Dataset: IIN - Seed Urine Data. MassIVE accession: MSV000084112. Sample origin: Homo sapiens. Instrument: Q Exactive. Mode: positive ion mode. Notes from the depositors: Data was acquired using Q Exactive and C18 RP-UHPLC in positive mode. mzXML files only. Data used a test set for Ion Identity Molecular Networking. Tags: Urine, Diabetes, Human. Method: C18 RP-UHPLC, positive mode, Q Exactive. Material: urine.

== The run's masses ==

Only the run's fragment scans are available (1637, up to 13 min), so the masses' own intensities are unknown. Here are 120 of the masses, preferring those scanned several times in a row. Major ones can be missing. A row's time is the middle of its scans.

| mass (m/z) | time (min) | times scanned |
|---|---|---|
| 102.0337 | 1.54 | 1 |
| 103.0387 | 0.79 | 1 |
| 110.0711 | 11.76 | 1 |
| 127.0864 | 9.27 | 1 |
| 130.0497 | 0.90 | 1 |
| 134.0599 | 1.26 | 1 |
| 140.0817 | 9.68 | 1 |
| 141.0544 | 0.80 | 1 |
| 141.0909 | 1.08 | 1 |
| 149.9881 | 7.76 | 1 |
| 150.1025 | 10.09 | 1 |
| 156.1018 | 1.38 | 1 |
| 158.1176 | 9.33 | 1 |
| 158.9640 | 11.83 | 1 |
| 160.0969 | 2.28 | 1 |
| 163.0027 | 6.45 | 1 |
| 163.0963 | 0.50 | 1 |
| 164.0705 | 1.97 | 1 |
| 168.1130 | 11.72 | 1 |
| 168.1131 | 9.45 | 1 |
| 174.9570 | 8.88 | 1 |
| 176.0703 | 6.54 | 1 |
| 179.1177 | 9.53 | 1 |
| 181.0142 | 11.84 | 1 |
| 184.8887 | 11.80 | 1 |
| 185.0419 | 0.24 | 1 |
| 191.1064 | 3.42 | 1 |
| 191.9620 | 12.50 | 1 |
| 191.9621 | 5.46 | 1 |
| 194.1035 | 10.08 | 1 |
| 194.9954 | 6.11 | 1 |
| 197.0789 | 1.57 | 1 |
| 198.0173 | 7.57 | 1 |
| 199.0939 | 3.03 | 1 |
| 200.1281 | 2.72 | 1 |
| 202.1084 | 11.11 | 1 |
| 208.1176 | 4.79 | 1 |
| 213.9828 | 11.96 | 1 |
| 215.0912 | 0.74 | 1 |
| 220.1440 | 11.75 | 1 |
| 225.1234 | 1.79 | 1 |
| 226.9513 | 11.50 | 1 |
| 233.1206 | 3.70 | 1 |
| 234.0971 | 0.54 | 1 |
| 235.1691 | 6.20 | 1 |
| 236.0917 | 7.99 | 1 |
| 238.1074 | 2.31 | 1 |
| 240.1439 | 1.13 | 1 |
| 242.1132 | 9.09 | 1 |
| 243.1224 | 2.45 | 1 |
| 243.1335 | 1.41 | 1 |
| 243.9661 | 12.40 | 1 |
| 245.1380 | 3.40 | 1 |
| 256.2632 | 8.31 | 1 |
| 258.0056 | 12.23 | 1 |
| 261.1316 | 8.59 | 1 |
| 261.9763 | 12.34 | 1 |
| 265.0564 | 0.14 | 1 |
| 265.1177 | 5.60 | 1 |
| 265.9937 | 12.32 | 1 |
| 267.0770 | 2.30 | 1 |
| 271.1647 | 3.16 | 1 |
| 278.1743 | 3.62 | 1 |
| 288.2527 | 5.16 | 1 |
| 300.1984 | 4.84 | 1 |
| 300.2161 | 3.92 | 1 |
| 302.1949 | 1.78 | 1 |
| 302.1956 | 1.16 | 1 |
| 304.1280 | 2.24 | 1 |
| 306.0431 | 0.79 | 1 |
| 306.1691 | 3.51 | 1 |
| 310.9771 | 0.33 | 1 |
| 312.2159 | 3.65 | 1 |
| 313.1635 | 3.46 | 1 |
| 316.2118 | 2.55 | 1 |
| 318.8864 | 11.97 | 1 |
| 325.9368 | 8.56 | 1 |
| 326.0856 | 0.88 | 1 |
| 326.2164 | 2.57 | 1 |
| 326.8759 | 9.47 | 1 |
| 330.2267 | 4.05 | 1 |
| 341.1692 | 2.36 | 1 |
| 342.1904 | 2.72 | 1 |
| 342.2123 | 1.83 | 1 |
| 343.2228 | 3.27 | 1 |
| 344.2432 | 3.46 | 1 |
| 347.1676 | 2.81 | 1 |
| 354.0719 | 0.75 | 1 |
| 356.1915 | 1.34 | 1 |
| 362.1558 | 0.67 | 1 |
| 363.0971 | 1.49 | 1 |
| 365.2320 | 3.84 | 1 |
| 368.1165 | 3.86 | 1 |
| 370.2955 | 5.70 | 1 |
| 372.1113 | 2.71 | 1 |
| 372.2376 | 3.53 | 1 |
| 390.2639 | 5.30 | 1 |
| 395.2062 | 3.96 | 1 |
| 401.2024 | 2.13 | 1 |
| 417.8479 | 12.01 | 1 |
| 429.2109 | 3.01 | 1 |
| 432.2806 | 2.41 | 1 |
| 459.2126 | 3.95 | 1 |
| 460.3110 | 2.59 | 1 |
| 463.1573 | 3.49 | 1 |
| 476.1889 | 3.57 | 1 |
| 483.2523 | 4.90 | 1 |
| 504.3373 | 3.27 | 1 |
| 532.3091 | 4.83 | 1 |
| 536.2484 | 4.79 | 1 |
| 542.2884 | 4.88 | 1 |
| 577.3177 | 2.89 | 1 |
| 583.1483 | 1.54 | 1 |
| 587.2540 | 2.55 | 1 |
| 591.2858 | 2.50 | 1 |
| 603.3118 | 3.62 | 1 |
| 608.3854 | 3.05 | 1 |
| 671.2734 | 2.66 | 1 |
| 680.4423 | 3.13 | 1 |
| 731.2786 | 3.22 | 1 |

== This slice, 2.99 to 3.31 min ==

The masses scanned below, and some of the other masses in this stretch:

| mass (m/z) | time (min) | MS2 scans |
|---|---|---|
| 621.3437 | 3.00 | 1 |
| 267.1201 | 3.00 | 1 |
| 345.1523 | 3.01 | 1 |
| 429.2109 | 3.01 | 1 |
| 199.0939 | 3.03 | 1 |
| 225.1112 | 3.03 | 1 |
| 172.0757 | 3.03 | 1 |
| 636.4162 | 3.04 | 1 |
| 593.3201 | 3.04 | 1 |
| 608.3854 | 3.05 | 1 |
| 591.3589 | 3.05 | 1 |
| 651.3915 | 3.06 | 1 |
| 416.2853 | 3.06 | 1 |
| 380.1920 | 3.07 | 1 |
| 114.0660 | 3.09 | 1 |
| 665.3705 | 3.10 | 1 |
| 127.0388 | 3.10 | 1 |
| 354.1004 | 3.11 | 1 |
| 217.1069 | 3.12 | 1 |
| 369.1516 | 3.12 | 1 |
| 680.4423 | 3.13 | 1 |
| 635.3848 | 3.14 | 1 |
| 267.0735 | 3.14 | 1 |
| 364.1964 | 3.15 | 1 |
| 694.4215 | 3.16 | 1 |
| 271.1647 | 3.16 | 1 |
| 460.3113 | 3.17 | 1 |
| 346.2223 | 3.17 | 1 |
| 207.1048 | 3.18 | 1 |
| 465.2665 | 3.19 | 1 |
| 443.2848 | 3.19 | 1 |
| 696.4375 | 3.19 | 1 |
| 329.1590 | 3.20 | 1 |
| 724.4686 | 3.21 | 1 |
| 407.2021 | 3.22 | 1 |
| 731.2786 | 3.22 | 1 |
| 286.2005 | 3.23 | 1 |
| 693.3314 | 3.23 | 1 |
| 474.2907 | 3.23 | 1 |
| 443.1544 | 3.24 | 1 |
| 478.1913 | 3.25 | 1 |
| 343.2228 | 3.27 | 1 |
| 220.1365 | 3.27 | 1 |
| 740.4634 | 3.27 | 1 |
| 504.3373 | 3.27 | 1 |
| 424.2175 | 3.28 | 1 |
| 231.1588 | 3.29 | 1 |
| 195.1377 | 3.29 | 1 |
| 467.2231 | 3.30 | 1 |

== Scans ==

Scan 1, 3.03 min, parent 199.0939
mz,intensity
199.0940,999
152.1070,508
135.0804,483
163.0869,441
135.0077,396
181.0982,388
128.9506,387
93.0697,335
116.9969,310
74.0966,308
Formula: undetermined. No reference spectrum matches.

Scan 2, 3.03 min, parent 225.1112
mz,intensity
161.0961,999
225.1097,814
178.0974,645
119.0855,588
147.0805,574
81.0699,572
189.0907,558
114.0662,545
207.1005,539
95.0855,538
Mass differences fit H2O to 207.1005, 2 H2O to 189.0907, CH2O2 + H2O to 161.0961. By mass alone: 119.0855 C9H11+, 114.0662 C4H8N3O+, 95.0855 C7H11+, 81.0699 C6H9+. Formula: undetermined. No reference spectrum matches.

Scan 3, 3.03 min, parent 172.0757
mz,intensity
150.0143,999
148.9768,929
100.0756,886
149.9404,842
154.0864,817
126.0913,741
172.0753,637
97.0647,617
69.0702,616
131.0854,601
Ion formula probably C11H10NO+. A better scan would help confirm this. Some main peaks are unassigned, so the spectrum may be mixed.

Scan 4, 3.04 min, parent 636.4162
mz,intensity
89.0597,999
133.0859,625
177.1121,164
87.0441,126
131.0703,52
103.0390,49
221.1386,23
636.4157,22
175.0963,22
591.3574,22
Likely formula C28H58O14 ([M+NH4]+, ion C28H62NO14+). (p = 0.94). Likely class: Organooxygen compounds.
Peak formulas, by exact mass:
  636.4157 precursor
  177.1121 C8H17O4+
  133.0859 C6H13O3+
  131.0703 C6H11O3+
  103.0390 C4H7O3+
  89.0597 C4H9O2+
  87.0441 C4H7O2+
Structure candidates for C28H58O14 [M+NH4]+, most likely first:
  CCOCCOCCOCCOCCOCCOCCOCCOCCOCCOCCOCCOCCOCCO (19%)
  OCCOCCOCCOCCOCCOCCOCCCCOCCOCCOCCOCCOCCOCCO (in silico) (13%)
  not listed (68%)

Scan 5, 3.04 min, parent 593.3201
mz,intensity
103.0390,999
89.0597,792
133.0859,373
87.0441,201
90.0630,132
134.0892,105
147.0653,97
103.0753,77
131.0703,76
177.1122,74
By mass alone: 133.0859 C6H13O3+, 131.0703 C6H11O3+, 103.0753 C5H11O2+, 103.0390 C4H7O3+, 89.0597 C4H9O2+, 87.0441 C4H7O2+. Formula: undetermined. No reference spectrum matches.

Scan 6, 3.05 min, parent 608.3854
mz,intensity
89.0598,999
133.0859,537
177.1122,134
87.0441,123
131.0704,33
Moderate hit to HO-PEG13-OH, C(COCCOCCOCCOCCOCCOCCO)OCCOCCOCCOCCOCCOCCO; C26H54O14 as [M+NH4]+. The formula is firmer than the structure.
Peak formulas, by exact mass:
  177.1122 C8H17O4+
  133.0859 C6H13O3+
  89.0598 C4H9O2+
  87.0441 C4H7O2+

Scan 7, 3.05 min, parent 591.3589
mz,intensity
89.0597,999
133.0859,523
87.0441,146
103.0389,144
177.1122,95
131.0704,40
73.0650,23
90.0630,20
Comes out with scan 6, and the two masses fit one molecule, C26H54O14, as [M+NH4]+ there and [M+H]+ here. Tentative: HO-PEG13-OH (C26H54O14, [M+H]+), OCCOCCOCCOCCOCCOCCOCCOCCOCCOCCOCCOCCOCCO, or a close isomer.
Peak formulas, by exact mass:
  177.1122 C8H17O4+
  133.0859 C6H13O3+
  131.0704 C6H11O3+
  89.0597 C4H9O2+
  87.0441 C4H7O2+

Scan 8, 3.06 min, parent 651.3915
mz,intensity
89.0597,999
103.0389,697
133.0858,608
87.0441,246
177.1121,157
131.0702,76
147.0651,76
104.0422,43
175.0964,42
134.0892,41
By mass alone: 133.0858 C6H13O3+, 131.0702 C6H11O3+, 103.0389 C4H7O3+, 89.0597 C4H9O2+, 87.0441 C4H7O2+. Formula: undetermined. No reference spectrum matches.

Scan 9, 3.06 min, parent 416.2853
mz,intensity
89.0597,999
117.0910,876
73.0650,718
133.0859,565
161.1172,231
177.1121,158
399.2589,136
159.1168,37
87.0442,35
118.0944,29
[M+NH4]+ of C18H38O9, probably 3,6,9,12,15,18,21,24-octaoxahexacosan-1-ol, CCOCCOCCOCCOCCOCCOCCOCCOCCO. (p = 0.74). Likely class: Organooxygen compounds.
Peak formulas, by exact mass:
  399.2589 C18H39O9+
  177.1121 C8H17O4+
  161.1172 C8H17O3+ (piece *CCOCCOCCOCC)
  133.0859 C6H13O3+
  117.0910 C6H13O2+ (piece *CCOCCOCC)
  89.0597 C4H9O2+
  73.0650 C4H9O+ (piece *CCOCC)
Structure candidates for C18H38O9 [M+NH4]+, most likely first:
  3,6,9,12,15,18,21,24-octaoxahexacosan-1-ol, CCOCCOCCOCCOCCOCCOCCOCCOCCO (74%)
  not listed (26%)

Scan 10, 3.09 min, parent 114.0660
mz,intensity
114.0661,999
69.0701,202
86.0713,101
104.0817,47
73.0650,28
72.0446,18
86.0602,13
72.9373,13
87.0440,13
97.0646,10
Ion formula probably C4H8N3O+. This spectrum alone may not be enough to confirm it.

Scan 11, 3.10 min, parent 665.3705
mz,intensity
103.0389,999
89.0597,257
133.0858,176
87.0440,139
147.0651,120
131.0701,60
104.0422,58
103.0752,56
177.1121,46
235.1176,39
By mass alone: 133.0858 C6H13O3+, 103.0389 C4H7O3+, 89.0597 C4H9O2+, 87.0440 C4H7O2+. Ranked ion formulas (unconfirmed): C32H57O14+ 0.14. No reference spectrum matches.

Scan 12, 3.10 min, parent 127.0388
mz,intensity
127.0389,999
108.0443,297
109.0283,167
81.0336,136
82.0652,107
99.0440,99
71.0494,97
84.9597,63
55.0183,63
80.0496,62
Mass differences fit H2O to 109.0283, CO to 99.0440, CH2O2 to 81.0336. By mass alone: 109.0283 C6H5O2+, 99.0440 C5H7O2+, 81.0336 C5H5O+, 71.0494 C4H7O+, 55.0183 C3H3O+. Formula: undetermined. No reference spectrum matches.

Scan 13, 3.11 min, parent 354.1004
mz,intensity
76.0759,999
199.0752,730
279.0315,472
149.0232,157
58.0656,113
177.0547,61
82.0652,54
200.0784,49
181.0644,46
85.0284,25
Ranked ion formulas (unconfirmed): C16H20NO6S+ 0.65. Top candidate: [M+H]+ of C16H19NO6S. Under C16H20NO6S+: assigned ions: 279.0315 C13H11O5S+, 199.0752 C13H11O2+, 181.0644 C13H9O+, 177.0547 C10H9O3+, 149.0232 C8H5O3+, 82.0652 C5H8N+, 76.0759 C3H10NO+, 58.0656 C3H8N+. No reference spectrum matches.

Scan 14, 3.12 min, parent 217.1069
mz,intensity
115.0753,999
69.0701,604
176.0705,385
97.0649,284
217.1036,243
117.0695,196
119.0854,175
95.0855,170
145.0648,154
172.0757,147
The ion is C10H17O5+. Another ion of the same compound would help confirm this. (p = 0.95).
Peak formulas, by exact mass:
  145.0648 C10H9O+
  119.0854 C9H11+
  117.0695 C9H9+
  115.0753 C6H11O2+
  97.0649 C6H9O+
  95.0855 C7H11+
  69.0701 C5H9+

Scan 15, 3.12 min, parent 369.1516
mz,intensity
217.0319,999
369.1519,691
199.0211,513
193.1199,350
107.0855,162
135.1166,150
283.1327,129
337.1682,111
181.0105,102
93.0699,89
Likely formula C16H26O8 ([M+Na]+, ion C16H26NaO8+). (p = 0.92).
Peak formulas, by exact mass:
  369.1519 precursor
  217.0319 C6H10NaO7+
  199.0211 C6H8NaO6+
  193.1199 C10H18NaO2+
  181.0105 C6H6NaO5+
  135.1166 C10H15+
  107.0855 C8H11+
  93.0699 C7H9+

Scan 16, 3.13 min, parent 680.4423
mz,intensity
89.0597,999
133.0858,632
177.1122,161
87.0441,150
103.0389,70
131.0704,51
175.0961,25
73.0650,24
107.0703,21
Likely formula C30H62O15 ([M+NH4]+, ion C30H66NO15+). (p = 0.87). Likely class: Organooxygen compounds.
Peak formulas, by exact mass:
  177.1122 C8H17O4+
  133.0858 C6H13O3+
  131.0704 C6H11O3+
  103.0389 C4H7O3+
  89.0597 C4H9O2+
  87.0441 C4H7O2+
Structure candidates for C30H62O15 [M+NH4]+, most likely first:
  CCOCCOCCOCCOCCOCCOCCOCCOCCOCCOCCOCCOCCOCCOCCO (43%)
  OCCOCCOCCOCCOCCOCCOCCCCOCCOCCOCCOCCOCCOCCOCCO (17%)
  not listed (40%)

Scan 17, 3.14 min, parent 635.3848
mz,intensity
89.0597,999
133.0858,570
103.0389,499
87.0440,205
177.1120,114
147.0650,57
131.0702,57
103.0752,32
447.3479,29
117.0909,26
[M+H]+ of C28H58O15, probably HO-PEG14-OH, OCCOCCOCCOCCOCCOCCOCCOCCOCCOCCOCCOCCOCCOCCO. (p = 0.81). Likely class: Organooxygen compounds.
Peak formulas, by exact mass:
  177.1120 C8H17O4+ (piece *CCOCCOCCOCCO)
  147.0650 C6H11O4+
  133.0858 C6H13O3+ (piece *CCOCCOCCO)
  131.0702 C6H11O3+
  103.0389 C4H7O3+
  89.0597 C4H9O2+ (piece *CCOCCO)
  87.0440 C4H7O2+
Structure candidates for C28H58O15 [M+H]+, most likely first:
  HO-PEG14-OH, OCCOCCOCCOCCOCCOCCOCCOCCOCCOCCOCCOCCOCCOCCO (81%)
  not listed (19%)

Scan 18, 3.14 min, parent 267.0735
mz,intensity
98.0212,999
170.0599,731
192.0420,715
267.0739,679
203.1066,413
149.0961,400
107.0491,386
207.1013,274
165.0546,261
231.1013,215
Likely formula C13H12N2O3 ([M+Na]+, ion C13H12N2NaO3+). (p = 0.95).
Peak formulas, by exact mass:
  267.0739 precursor
  192.0420 C11H7NNaO+
  170.0599 C11H8NO+
  165.0546 C9H9O3+
  107.0491 C7H7O+
  98.0212 C2H5NNaO2+
Structure candidates for C13H12N2O3 [M+Na]+, most likely first:
  Indolyl-3-acryloylglycine, O=C(O)CNC(=O)C=Cc1c[nH]c2ccccc12 (18%)
  2-[3-(1H-indol-2-yl)prop-2-enoylamino]acetic acid, O=C(O)CNC(=O)C=Cc1cc2ccccc2[nH]1 (18%)
  not listed (64%)

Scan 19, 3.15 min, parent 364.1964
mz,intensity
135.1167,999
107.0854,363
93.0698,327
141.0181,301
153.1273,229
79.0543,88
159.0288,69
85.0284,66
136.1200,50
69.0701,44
Appears at about the same time as scan 15, and the two masses fit one molecule, C16H26O8, as [M+Na]+ there and [M+NH4]+ here. So this ion is probably C16H30NO8+.
Peak formulas, by exact mass:
  159.0288 C6H7O5+
  153.1273 C10H17O+
  141.0181 C6H5O4+
  135.1167 C10H15+
  107.0854 C8H11+
  93.0698 C7H9+
  85.0284 C4H5O2+
  79.0543 C6H7+

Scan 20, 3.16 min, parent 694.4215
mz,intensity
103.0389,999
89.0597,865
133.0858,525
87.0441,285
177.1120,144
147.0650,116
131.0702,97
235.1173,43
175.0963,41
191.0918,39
Likely formula C30H60O16 ([M+NH4]+, ion C30H64NO16+). (p = 0.78).
Peak formulas, by exact mass:
  235.1173 C10H19O6+
  177.1120 C8H17O4+
  175.0963 C8H15O4+
  147.0650 C6H11O4+
  133.0858 C6H13O3+
  131.0702 C6H11O3+
  103.0389 C4H7O3+
  89.0597 C4H9O2+
  87.0441 C4H7O2+

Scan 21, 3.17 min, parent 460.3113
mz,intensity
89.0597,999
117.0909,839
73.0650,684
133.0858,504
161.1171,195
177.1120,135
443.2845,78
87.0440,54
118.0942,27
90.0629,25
[M+NH4]+ of C20H42O10, probably PEG-10EO, CCOCCOCCOCCOCCOCCOCCOCCOCCOCCO. (p = 0.74). Likely class: Organooxygen compounds.
Peak formulas, by exact mass:
  443.2845 C20H43O10+
  177.1120 C8H17O4+
  161.1171 C8H17O3+ (piece *CCOCCOCCOCC)
  133.0858 C6H13O3+
  117.0909 C6H13O2+ (piece *CCOCCOCC)
  89.0597 C4H9O2+
  87.0440 C4H7O2+
  73.0650 C4H9O+ (piece *CCOCC)
Structure candidates for C20H42O10 [M+NH4]+, most likely first:
  PEG-10EO, CCOCCOCCOCCOCCOCCOCCOCCOCCOCCO (74%)
  not listed (26%)

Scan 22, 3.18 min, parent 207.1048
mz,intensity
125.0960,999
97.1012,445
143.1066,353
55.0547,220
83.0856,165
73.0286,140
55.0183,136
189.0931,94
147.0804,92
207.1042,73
The ion is C9H19O3S+. (p = 0.97).
Peak formulas, by exact mass:
  207.1042 precursor
  143.1066 C8H15O2+
  125.0960 C8H13O+
  97.1012 C7H13+
  83.0856 C6H11+
  73.0286 C3H5O2+
  55.0547 C4H7+
  55.0183 C3H3O+

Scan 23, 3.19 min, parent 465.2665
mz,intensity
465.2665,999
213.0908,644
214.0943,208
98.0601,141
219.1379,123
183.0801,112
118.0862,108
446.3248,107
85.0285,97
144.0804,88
Elutes with scan 21, and together they fit one molecule, C20H42O10, as [M+NH4]+ there and [M+Na]+ here. Tentatively PEG-10EO, CCOCCOCCOCCOCCOCCOCCOCCOCCOCCO (C20H42O10, [M+Na]+). (p = 0.69). Likely class: Organooxygen compounds. Another ion of the same compound would help confirm this.
Peak formulas, by exact mass:
  465.2665 precursor
  219.1379 C14H19O2+
  213.0908 C14H13O2+
  183.0801 C13H11O+
  85.0285 C4H5O2+

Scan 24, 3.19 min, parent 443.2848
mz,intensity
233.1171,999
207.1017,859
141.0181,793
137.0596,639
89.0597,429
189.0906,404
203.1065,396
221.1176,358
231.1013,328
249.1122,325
Appears at about the same time as scan 21, and together they fit one molecule, C20H42O10, as [M+NH4]+ there and [M+H]+ here. That would make the ion C20H43O10+.
Peak formulas, by exact mass:
  233.1171 C14H17O3+
  231.1013 C14H15O3+
  221.1176 C13H17O3+
  207.1017 C12H15O3+
  203.1065 C13H15O2+
  189.0906 C12H13O2+
  141.0181 C6H5O4+
  137.0596 C8H9O2+
  89.0597 C4H9O2+

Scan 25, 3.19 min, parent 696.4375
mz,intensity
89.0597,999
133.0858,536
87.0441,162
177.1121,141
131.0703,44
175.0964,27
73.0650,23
[M+NH4]+ of C30H62O16, probably HO-PEG15-OH, OCCOCCOCCOCCOCCOCCOCCOCCOCCOCCOCCOCCOCCOCCOCCO. (p = 0.89). Likely class: Organooxygen compounds.
Peak formulas, by exact mass:
  177.1121 C8H17O4+ (piece *CCOCCOCCOCCO)
  133.0858 C6H13O3+ (piece *CCOCCOCCO)
  131.0703 C6H11O3+
  89.0597 C4H9O2+ (piece *CCOCCO)
  87.0441 C4H7O2+
Structure candidates for C30H62O16 [M+NH4]+, most likely first:
  HO-PEG15-OH, OCCOCCOCCOCCOCCOCCOCCOCCOCCOCCOCCOCCOCCOCCOCCO (89%)
  not listed (11%)

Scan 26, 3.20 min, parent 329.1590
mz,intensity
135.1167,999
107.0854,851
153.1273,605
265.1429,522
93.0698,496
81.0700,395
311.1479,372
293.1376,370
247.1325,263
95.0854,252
The ion is C16H25O7+. (p = 0.98).
Peak formulas, by exact mass:
  311.1479 C16H23O6+
  293.1376 C16H21O5+
  265.1429 C15H21O4+
  247.1325 C15H19O3+
  153.1273 C10H17O+
  135.1167 C10H15+
  107.0854 C8H11+
  95.0854 C7H11+
  93.0698 C7H9+
  81.0700 C6H9+

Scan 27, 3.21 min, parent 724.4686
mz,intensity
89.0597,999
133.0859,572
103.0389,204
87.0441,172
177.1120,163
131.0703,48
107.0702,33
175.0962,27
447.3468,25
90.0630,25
Ion formula probably C32H70NO16+. (p = 0.59).
Peak formulas, by exact mass:
  177.1120 C8H17O4+
  133.0859 C6H13O3+
  131.0703 C6H11O3+
  103.0389 C4H7O3+
  89.0597 C4H9O2+
  87.0441 C4H7O2+
Structure candidates for C32H66O16 [M+NH4]+, most likely first:
  OCCOCCOCCOCCOCCOCCOCCOCCCCOCCOCCOCCOCCOCCOCCOCCO (in silico) (11%)
  CCOCCOCCOCCOCCOCCOCCOCCOCCOCCOCCOCCOCCOCCOCCOCCO (4%)
  not listed (85%)

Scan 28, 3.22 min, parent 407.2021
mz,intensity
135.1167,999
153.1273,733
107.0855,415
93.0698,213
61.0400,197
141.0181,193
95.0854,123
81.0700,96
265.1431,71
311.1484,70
Ion formula probably C16H28N6NaO5+. This spectrum alone may not be enough to confirm it. (p = 0.52).
Peak formulas, by exact mass:
  153.1273 C10H17O+
  135.1167 C10H15+
  107.0855 C8H11+
  95.0854 C7H11+
  93.0698 C7H9+
  81.0700 C6H9+

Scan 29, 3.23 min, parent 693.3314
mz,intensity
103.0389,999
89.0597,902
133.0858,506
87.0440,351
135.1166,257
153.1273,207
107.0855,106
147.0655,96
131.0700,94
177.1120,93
Ion formula probably C32H53O16+. A better scan would help confirm this. (p = 0.78).
Peak formulas, by exact mass:
  177.1120 C8H17O4+
  153.1273 C10H17O+
  147.0655 C6H11O4+
  135.1166 C10H15+
  133.0858 C6H13O3+
  131.0700 C6H11O3+
  107.0855 C8H11+
  103.0389 C4H7O3+
  89.0597 C4H9O2+
  87.0440 C4H7O2+

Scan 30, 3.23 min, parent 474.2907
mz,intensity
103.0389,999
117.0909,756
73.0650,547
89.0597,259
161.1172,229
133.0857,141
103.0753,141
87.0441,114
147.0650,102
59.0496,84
Ion formula probably C20H44NO11+. This spectrum alone may not be enough to confirm it. (p = 0.54).
Peak formulas, by exact mass:
  161.1172 C8H17O3+
  147.0650 C6H11O4+
  133.0857 C6H13O3+
  117.0909 C6H13O2+
  103.0753 C5H11O2+
  103.0389 C4H7O3+
  89.0597 C4H9O2+
  87.0441 C4H7O2+
  73.0650 C4H9O+
  59.0496 C3H7O+

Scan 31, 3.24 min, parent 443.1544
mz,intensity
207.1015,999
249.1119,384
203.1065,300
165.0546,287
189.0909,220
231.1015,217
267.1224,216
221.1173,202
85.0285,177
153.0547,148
The ion is C20H27O11+. (p = 0.99).
Peak formulas, by exact mass:
  267.1224 C14H19O5+
  249.1119 C14H17O4+
  231.1015 C14H15O3+
  221.1173 C13H17O3+
  207.1015 C12H15O3+
  203.1065 C13H15O2+
  189.0909 C12H13O2+
  165.0546 C9H9O3+
  153.0547 C8H9O3+
  85.0285 C4H5O2+

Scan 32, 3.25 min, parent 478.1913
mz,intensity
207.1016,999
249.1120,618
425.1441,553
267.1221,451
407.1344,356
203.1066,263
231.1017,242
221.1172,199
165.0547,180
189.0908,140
Likely formula C20H28O12 ([M+NH4]+, ion C20H32NO12+). (p = 0.96).
Peak formulas, by exact mass:
  425.1441 C20H25O10+
  407.1344 C20H23O9+
  267.1221 C14H19O5+
  249.1120 C14H17O4+
  231.1017 C14H15O3+
  221.1172 C13H17O3+
  207.1016 C12H15O3+
  203.1066 C13H15O2+
  189.0908 C12H13O2+
  165.0547 C9H9O3+

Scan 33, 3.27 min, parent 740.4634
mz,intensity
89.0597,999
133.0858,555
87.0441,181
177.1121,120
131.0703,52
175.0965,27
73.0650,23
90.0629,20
[M+NH4]+ of C32H66O17, probably HO-PEG16-OH, OCCOCCOCCOCCOCCOCCOCCOCCOCCOCCOCCOCCOCCOCCOCCOCCO. (p = 0.84). Likely class: Organooxygen compounds.
Peak formulas, by exact mass:
  177.1121 C8H17O4+ (piece *CCOCCOCCOCCO)
  133.0858 C6H13O3+ (piece *CCOCCOCCO)
  131.0703 C6H11O3+
  89.0597 C4H9O2+ (piece *CCOCCO)
  87.0441 C4H7O2+
Structure candidates for C32H66O17 [M+NH4]+, most likely first:
  HO-PEG16-OH, OCCOCCOCCOCCOCCOCCOCCOCCOCCOCCOCCOCCOCCOCCOCCOCCO (84%)
  not listed (16%)

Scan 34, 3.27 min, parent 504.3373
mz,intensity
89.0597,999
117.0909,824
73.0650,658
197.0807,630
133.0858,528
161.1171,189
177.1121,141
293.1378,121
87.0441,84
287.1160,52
Tentatively CCOCCOCCOCCOCCOCCOCCOCCOCCOCCOCCO (C22H46O11, [M+NH4]+). (p = 0.59). Likely class: Organooxygen compounds.
Peak formulas, by exact mass:
  197.0807 C10H13O4+
  177.1121 C8H17O4+
  161.1171 C8H17O3+
  133.0858 C6H13O3+
  117.0909 C6H13O2+
  89.0597 C4H9O2+
  87.0441 C4H7O2+
  73.0650 C4H9O+
Structure candidates for C22H46O11 [M+NH4]+, most likely first:
  CCOCCOCCOCCOCCOCCOCCOCCOCCOCCOCCO (59%)
  not listed (41%)

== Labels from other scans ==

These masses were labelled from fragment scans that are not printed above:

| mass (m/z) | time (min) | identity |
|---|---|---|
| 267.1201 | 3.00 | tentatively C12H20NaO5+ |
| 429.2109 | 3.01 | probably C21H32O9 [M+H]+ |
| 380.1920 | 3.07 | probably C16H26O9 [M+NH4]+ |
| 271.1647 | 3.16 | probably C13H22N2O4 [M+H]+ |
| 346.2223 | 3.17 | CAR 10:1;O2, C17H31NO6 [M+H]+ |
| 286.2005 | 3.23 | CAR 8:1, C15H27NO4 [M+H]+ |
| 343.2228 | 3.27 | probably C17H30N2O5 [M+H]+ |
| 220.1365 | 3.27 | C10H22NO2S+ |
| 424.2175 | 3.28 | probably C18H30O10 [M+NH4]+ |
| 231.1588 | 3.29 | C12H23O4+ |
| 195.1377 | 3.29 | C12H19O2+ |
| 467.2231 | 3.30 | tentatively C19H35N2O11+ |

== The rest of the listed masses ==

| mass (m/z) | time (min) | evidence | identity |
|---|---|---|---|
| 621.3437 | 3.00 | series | probably an ethoxylated polymer, one of a series 44.026 Da apart in neutral mass |
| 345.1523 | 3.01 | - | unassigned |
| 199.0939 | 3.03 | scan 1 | unassigned |
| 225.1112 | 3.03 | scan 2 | unassigned |
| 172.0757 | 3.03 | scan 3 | tentatively C11H10NO+ (the spectrum may be mixed) |
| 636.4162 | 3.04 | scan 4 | probably C28H58O14 [M+NH4]+, in a PEG-type series, so probably a contaminant |
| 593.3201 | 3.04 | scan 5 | unassigned |
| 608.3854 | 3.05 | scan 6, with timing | probably [M+NH4]+ of the molecule that gives 591.3589 (tentatively HO-PEG13-OH or an isomer), usually a lab contaminant |
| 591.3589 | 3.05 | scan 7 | tentatively HO-PEG13-OH or an isomer, C26H54O14 [M+H]+, usually a lab contaminant |
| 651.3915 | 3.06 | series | probably an ethoxylated polymer, one of a series 44.026 Da apart in neutral mass |
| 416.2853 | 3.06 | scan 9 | likely 3,6,9,12,15,18,21,24-octaoxahexacosan-1-ol, C18H38O9 [M+NH4]+, usually a lab contaminant |
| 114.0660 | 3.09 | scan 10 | tentatively C4H8N3O+ |
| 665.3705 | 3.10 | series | probably an ethoxylated polymer, one of a series 44.026 Da apart in neutral mass |
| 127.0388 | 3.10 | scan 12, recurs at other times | unassigned (perhaps background, or a peak's tail) |
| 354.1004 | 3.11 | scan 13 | unassigned |
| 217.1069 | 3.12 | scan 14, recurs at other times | probably C10H17O5+ (perhaps background, or a peak's tail) |
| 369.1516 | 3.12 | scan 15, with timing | probably [M+Na]+ of the molecule that gives 364.1964 (C16H26O8) |
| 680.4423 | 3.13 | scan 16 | probably C30H62O15 [M+NH4]+, in a PEG-type series, so probably a contaminant |
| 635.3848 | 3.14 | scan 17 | likely HO-PEG14-OH, C28H58O15 [M+H]+, usually a lab contaminant |
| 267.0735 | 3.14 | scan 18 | probably C13H12N2O3 [M+Na]+ |
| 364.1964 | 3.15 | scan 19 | probably C16H26O8 [M+NH4]+ |
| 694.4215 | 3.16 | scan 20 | probably C30H60O16 [M+NH4]+ |
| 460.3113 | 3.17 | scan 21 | likely PEG-10EO, C20H42O10 [M+NH4]+, usually a lab contaminant |
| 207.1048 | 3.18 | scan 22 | C9H19O3S+ |
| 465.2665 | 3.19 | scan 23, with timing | probably [M+Na]+ of the molecule that gives 460.3113 (likely PEG-10EO), usually a lab contaminant |
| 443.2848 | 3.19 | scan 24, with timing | probably [M+H]+ of the molecule that gives 460.3113 (likely PEG-10EO), usually a lab contaminant |
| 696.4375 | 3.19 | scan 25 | likely HO-PEG15-OH, C30H62O16 [M+NH4]+, usually a lab contaminant |
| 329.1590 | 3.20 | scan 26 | C16H25O7+ |
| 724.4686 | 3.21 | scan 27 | tentatively C32H70NO16+, in a PEG-type series, so probably a contaminant |
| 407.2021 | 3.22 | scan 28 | tentatively C16H28N6NaO5+ |
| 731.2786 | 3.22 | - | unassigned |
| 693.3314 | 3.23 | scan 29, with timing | probably [2M+H]+ of the molecule that gives 364.1964 (C16H26O8) |
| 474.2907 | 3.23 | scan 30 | tentatively C20H44NO11+ |
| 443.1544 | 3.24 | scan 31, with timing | probably [M+H-H2O]+ of the molecule that gives 478.1913 (C20H28O12) |
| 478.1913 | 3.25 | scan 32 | probably C20H28O12 [M+NH4]+ |
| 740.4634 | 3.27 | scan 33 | likely HO-PEG16-OH, C32H66O17 [M+NH4]+, usually a lab contaminant |
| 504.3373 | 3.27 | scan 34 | tentatively CCOCCOCCOCCOCCOCCOCCOCCOCCOCCOCCO, C22H46O11 [M+NH4]+, usually a lab contaminant |

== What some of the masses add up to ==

- At 3.05 min, 2 masses probably come from one molecule, tentatively HO-PEG13-OH or an isomer (C26H54O14), usually a lab contaminant: 591.3589 [M+H]+ and 608.3854 [M+NH4]+.
- At 3.15 min, 3 masses probably come from one molecule, C16H26O8: 364.1964 [M+NH4]+, 369.1516 [M+Na]+ and 693.3314 [2M+H]+.
- At 3.17 min, 3 masses probably come from one molecule, likely PEG-10EO (C20H42O10), usually a lab contaminant: 460.3113 [M+NH4]+, 443.2848 [M+H]+ and 465.2665 [M+Na]+.
- At 3.25 min, 2 masses probably come from one molecule, C20H28O12: 478.1913 [M+NH4]+ and 443.1544 [M+H-H2O]+.